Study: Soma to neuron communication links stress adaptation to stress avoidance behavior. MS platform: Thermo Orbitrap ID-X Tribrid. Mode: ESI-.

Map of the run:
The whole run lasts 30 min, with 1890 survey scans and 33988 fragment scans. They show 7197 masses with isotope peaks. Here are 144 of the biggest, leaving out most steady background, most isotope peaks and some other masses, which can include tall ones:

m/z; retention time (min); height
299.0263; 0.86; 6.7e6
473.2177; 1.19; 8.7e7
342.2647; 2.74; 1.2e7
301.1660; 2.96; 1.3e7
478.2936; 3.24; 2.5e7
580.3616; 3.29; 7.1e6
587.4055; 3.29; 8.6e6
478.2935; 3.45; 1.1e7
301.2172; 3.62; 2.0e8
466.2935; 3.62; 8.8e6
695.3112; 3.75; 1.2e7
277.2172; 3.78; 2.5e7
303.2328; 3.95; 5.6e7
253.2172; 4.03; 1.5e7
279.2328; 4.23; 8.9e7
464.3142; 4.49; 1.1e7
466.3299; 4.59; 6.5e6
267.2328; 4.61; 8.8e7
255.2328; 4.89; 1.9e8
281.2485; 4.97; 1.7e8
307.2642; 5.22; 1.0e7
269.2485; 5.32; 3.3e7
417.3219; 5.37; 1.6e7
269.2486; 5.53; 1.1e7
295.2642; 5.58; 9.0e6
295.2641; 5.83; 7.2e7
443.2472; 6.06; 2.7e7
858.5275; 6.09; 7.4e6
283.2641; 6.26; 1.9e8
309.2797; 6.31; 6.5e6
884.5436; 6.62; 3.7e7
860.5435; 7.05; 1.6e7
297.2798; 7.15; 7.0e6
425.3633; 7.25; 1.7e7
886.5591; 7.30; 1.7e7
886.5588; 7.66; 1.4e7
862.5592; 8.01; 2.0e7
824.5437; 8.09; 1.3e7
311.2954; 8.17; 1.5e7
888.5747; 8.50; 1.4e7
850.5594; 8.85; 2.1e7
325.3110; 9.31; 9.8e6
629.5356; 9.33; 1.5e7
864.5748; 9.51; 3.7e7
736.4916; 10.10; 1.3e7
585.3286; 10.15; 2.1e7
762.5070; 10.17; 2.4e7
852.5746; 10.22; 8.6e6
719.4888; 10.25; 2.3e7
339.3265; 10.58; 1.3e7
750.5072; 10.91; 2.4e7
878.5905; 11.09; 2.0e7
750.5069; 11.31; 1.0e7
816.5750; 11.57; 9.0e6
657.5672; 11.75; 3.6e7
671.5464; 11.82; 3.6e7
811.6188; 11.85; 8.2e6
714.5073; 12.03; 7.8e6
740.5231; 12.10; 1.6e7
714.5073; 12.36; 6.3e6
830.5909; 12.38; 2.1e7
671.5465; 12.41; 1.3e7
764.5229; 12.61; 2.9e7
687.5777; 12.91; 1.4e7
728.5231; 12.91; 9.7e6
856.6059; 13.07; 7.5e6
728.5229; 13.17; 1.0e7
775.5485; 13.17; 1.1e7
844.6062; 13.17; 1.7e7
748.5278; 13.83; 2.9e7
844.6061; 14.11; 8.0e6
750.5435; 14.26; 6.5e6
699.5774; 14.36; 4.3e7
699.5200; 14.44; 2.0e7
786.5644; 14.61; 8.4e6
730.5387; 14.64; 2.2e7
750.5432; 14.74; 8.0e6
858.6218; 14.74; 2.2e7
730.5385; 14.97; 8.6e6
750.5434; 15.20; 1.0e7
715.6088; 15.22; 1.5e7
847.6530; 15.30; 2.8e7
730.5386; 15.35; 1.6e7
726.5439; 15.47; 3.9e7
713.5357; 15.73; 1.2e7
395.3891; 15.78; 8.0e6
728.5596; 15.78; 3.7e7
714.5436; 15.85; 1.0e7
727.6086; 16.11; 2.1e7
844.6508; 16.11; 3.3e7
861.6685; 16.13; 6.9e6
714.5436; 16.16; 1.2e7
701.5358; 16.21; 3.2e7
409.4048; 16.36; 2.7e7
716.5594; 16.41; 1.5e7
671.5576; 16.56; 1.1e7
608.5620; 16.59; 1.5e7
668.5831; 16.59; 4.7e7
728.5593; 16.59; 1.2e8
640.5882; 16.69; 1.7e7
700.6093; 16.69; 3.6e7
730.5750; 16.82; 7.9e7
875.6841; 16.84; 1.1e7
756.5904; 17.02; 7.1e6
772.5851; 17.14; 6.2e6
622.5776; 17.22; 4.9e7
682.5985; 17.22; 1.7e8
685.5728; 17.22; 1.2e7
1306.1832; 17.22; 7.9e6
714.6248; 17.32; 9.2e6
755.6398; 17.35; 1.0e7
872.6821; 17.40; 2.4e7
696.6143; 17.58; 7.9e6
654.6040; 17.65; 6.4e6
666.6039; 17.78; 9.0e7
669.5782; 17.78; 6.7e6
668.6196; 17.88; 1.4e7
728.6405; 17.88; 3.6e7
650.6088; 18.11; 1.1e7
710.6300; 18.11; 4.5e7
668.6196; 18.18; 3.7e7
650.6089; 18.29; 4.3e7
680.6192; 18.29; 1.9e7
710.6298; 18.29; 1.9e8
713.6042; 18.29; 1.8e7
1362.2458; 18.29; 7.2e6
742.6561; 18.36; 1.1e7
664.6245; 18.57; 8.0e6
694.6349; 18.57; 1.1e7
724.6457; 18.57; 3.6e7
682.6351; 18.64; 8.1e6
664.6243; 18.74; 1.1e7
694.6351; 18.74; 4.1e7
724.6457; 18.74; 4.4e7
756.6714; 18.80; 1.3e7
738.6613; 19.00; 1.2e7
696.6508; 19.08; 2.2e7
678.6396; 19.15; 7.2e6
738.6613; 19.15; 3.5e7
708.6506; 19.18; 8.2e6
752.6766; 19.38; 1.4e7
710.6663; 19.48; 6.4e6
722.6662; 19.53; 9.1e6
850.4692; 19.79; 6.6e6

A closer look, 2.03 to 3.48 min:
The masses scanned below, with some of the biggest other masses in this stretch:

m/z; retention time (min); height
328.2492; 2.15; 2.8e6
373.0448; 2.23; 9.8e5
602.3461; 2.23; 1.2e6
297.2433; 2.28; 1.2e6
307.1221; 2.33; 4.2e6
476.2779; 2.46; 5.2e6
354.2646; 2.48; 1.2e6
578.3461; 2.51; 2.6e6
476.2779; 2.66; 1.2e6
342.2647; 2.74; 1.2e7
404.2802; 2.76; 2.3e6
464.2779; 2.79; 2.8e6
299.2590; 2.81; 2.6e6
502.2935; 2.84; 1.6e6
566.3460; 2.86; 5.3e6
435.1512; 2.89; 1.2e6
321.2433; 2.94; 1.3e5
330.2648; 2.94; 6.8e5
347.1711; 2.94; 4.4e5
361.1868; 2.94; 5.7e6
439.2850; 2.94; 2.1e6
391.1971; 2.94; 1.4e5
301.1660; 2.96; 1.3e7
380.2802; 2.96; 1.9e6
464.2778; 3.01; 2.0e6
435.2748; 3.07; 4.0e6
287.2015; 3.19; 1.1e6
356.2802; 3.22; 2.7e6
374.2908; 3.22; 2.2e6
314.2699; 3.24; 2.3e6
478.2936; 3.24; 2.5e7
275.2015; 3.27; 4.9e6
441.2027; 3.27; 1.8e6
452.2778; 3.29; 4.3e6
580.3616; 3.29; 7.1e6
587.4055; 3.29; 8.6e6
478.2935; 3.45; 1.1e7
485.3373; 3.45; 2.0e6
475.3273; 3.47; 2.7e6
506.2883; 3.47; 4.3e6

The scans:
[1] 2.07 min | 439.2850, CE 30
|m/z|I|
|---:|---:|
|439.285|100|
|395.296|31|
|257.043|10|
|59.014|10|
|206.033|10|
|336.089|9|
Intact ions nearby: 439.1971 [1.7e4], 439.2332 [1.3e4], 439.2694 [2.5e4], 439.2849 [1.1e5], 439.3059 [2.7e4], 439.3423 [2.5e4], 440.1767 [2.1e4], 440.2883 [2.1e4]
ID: Ion C28H39O4-, likely [M-H]- of C28H40O4; structure open. A better scan would help confirm this. (p = 0.83) The spectrum may be mixed.
Annotated peaks:
- 59.014 C2H3O2-
- 395.296 C27H39O2-
- 439.285 C28H39O4- precursor

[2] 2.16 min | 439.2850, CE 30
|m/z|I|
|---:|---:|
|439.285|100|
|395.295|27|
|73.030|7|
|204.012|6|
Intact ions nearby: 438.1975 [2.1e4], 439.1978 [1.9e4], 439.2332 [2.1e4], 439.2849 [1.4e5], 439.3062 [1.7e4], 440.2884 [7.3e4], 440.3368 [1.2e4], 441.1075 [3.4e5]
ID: Ion C28H39O4-, likely [M-H]- of C28H40O4; structure open. (p = 0.83).
Chance of each structure for C28H40O4 [M-H]-:
- 18% CC(=CCCC1(C)CCc2cc(O)cc(C)c2O1)CCC=C(C)CC(C)C=C(C)C(=O)O
- 7% 13'-carboxy-gamma-tocotrienol, CC(=CCCC(C)=CCCC1(C)CCc2cc(O)c(C)c(C)c2O1)CCC=C(C)C(=O)O
- 4% CC(=CCCC(C)C1CCC2C3=C(CCC21)C1(C)CCC(=O)C(C)(C)C1CC3=O)C(=O)O
- 71% not listed
Annotated peaks:
- 73.030 C3H5O2-
- 395.295 C27H39O2-
- 439.285 C28H39O4- precursor

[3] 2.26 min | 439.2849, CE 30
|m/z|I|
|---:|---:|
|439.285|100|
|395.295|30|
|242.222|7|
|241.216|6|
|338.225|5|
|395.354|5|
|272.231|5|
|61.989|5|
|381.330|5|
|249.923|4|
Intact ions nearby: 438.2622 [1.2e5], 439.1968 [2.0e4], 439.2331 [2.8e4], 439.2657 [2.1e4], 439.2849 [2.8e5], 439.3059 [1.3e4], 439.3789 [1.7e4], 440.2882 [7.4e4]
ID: Ion formula probably C28H39O4-. A better scan would help confirm this.

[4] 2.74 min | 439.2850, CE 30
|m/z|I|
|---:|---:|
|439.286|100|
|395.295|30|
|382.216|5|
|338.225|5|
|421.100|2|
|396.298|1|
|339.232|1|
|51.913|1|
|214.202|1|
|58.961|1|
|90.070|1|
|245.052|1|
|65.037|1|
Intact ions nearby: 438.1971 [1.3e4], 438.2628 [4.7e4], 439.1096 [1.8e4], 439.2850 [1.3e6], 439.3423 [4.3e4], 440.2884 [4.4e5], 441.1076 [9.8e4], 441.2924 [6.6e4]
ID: Ion C28H39O4-, likely [M-H]- of C28H40O4; structure open. (p = 0.89).
Annotated peaks:
- 338.225 C23H30O2-•
- 395.295 C27H39O2-
- 439.286 C28H39O4- precursor

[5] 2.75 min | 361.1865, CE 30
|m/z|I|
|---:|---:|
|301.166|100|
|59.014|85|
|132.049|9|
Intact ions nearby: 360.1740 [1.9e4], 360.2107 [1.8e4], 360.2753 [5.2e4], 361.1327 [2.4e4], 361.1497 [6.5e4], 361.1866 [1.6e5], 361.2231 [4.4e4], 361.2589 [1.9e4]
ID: Ion formula C17H29O8-; adduct and structure open. (p = 0.98).
Annotated peaks:
- 59.014 C2H3O2-
- 301.166 C15H25O6-

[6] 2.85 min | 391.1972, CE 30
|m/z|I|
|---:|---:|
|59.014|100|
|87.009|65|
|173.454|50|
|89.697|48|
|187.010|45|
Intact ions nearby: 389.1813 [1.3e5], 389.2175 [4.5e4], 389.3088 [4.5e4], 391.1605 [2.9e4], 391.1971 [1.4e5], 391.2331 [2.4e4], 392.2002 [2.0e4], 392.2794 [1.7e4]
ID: Ion formula probably C18H31O9-. (p = 0.70).
Annotated peaks:
- 59.014 C2H3O2-
- 87.009 C3H3O3-

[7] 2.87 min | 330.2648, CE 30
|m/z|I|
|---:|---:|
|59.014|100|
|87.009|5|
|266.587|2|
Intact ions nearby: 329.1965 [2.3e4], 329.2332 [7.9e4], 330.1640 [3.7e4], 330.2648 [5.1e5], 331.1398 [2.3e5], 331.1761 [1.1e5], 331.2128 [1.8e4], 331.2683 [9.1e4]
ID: Ion formula C18H36NO4-; adduct and structure open. A better scan would help confirm this. (p = 0.96).
Annotated peaks:
- 59.014 C2H3O2-
- 87.009 C3H3O3-

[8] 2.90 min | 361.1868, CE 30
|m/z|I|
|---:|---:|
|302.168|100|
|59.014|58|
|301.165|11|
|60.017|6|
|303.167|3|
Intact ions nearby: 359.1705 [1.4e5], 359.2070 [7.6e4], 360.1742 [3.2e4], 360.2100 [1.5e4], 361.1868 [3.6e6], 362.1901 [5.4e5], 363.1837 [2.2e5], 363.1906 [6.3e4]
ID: Ion formula C17H29O8-; adduct and structure open. A better scan would help confirm this. Some main peaks are unassigned, so the spectrum may be mixed.

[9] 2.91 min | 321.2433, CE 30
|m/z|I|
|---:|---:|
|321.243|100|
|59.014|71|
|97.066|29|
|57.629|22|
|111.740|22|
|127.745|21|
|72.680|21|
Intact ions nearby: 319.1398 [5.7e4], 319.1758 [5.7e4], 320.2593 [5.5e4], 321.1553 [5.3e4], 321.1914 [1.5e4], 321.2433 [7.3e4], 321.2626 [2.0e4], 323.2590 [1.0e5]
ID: Ion C20H33O3-, likely [M-H]- of C20H34O3; structure open. (p = 0.81) The spectrum may be mixed.
Annotated peaks:
- 59.014 C2H3O2-
- 97.066 C6H9O-
- 321.243 C20H33O3- precursor

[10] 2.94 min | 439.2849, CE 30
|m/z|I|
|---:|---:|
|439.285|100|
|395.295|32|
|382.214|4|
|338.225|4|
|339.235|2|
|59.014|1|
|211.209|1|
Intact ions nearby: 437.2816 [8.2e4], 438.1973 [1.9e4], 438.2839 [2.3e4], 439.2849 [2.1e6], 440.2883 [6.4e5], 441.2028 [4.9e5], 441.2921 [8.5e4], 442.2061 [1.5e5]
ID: Ion C28H39O4-, likely [M-H]- of C28H40O4; structure open. (p = 0.89).
Annotated peaks:
- 338.225 C23H30O2-•
- 382.214 C24H30O4-•
- 395.295 C27H39O2-
- 439.285 C28H39O4- precursor

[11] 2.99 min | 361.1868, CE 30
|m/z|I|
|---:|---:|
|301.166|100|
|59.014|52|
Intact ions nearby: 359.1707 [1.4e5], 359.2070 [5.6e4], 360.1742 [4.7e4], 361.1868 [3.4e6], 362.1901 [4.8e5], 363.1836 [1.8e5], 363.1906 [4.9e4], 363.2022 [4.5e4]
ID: Ion formula C17H29O8-; adduct and structure open. A better scan would help confirm this. (p = 0.93).
Annotated peaks:
- 59.014 C2H3O2-
- 301.166 C15H25O6-

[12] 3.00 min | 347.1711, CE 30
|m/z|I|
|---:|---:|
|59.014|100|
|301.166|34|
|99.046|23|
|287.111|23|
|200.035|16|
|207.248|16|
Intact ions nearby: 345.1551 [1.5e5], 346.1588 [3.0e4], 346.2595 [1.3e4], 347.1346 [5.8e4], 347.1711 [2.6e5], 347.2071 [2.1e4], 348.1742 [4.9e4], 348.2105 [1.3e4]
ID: This mass peaks at the same time as that of scan 5, and together they fit one molecule, C15H26O6, as [M+CH3COO]- there and [M+HCOO]- here. The ion is then C16H27O8-.
Annotated peaks:
- 59.014 C2H3O2-
- 99.046 C5H7O2-
- 301.166 C15H25O6-

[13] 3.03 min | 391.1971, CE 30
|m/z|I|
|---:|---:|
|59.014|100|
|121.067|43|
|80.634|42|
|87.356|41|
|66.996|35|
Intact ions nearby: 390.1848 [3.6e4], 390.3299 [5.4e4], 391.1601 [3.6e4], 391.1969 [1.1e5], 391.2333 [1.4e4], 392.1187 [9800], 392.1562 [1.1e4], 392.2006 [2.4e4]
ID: Ion formula probably C18H31O9-. A better scan would help confirm this.

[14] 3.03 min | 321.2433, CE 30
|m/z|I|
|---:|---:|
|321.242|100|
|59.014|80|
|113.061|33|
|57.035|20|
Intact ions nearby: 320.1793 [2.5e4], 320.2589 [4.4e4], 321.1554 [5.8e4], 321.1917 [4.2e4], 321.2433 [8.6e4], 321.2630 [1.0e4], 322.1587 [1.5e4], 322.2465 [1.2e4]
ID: Ion C20H33O3-, likely [M-H]- of C20H34O3; structure open. (p = 0.74) The spectrum may be mixed.
Annotated peaks:
- 57.035 C3H5O-
- 59.014 C2H3O2-
- 113.061 C6H9O2-
- 321.242 C20H33O3- precursor

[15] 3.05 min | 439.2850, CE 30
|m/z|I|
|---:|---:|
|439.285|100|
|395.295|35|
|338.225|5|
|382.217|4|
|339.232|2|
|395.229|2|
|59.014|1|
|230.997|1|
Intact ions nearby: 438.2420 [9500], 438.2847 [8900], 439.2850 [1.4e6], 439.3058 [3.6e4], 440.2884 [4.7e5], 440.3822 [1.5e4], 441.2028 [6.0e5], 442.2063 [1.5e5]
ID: Ion C28H39O4-, likely [M-H]- of C28H40O4; structure open. (p = 0.89).
Annotated peaks:
- 338.225 C23H30O2-•
- 339.232 C23H31O2-
- 395.295 C27H39O2-
- 439.285 C28H39O4- precursor

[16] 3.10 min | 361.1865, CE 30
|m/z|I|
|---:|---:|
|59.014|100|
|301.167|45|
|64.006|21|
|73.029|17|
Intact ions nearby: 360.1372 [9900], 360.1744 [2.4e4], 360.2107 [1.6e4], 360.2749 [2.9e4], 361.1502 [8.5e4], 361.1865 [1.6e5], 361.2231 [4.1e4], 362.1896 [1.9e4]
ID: Ion formula C17H29O8-; adduct and structure open. (p = 0.94).
Annotated peaks:
- 59.014 C2H3O2-
- 73.029 C3H5O2-

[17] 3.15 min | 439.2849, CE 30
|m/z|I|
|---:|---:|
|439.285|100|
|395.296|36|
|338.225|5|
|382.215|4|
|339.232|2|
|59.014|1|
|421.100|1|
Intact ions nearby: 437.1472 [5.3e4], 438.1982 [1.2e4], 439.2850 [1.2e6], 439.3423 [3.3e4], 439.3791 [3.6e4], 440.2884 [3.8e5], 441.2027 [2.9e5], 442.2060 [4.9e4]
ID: Ion C28H39O4-, likely [M-H]- of C28H40O4; structure open. (p = 0.89).
Annotated peaks:
- 338.225 C23H30O2-•
- 339.232 C23H31O2-
- 382.215 C24H30O4-•
- 395.296 C27H39O2-
- 439.285 C28H39O4- precursor

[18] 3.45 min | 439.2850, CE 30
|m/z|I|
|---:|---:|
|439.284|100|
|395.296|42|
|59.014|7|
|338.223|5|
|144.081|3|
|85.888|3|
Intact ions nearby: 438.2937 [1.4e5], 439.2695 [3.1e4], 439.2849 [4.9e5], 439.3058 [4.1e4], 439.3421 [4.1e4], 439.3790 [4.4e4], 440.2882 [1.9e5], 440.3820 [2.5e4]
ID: Ion C28H39O4-, likely [M-H]- of C28H40O4; structure open. (p = 0.93).
Annotated peaks:
- 59.014 C2H3O2-
- 395.296 C27H39O2-
- 439.284 C28H39O4- precursor

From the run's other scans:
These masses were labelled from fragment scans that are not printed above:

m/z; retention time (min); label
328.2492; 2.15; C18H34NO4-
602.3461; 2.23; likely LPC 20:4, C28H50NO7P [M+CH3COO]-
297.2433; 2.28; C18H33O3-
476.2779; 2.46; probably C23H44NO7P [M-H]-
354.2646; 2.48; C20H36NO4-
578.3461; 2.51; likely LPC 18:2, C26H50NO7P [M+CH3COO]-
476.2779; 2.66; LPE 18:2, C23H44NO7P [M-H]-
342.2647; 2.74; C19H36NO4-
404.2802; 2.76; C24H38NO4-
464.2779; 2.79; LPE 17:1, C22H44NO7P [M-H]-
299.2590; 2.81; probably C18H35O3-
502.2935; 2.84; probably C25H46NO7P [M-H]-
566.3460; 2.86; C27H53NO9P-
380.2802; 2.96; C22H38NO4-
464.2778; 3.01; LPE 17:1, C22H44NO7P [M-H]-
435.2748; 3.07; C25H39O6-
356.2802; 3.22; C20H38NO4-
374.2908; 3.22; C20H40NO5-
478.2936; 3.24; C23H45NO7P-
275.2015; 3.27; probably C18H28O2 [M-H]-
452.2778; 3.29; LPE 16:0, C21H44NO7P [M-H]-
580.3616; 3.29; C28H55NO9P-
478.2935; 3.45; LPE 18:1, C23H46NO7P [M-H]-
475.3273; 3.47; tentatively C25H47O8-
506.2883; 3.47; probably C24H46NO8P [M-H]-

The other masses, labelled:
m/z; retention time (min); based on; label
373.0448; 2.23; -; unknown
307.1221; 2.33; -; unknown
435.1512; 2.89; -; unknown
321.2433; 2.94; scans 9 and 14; probably C20H34O3 [M-H]- (the spectrum may be mixed)
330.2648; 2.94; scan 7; probably C18H36NO4-
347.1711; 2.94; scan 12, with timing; probably [M+HCOO]- of the molecule that gives 361.1868 (C15H26O6)
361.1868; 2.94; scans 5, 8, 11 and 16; C17H29O8-, which with 301.1660 and 347.1711 fits [M+CH3COO]- of C15H26O6
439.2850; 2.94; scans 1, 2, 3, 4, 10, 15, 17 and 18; probably C28H40O4 [M-H]- (the spectrum may be mixed)
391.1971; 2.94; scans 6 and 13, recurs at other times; tentatively C18H31O9- (perhaps background, or a peak's tail)
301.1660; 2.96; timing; probably [M-H]- of the molecule that gives 361.1868 (C15H26O6)
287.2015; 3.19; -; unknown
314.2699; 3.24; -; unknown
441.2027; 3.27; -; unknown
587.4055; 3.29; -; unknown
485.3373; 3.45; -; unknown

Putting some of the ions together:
- At 2.94 min, 3 masses probably come from one molecule, C15H26O6: 361.1868 [M+CH3COO]-, 301.1660 [M-H]- and 347.1711 [M+HCOO]-.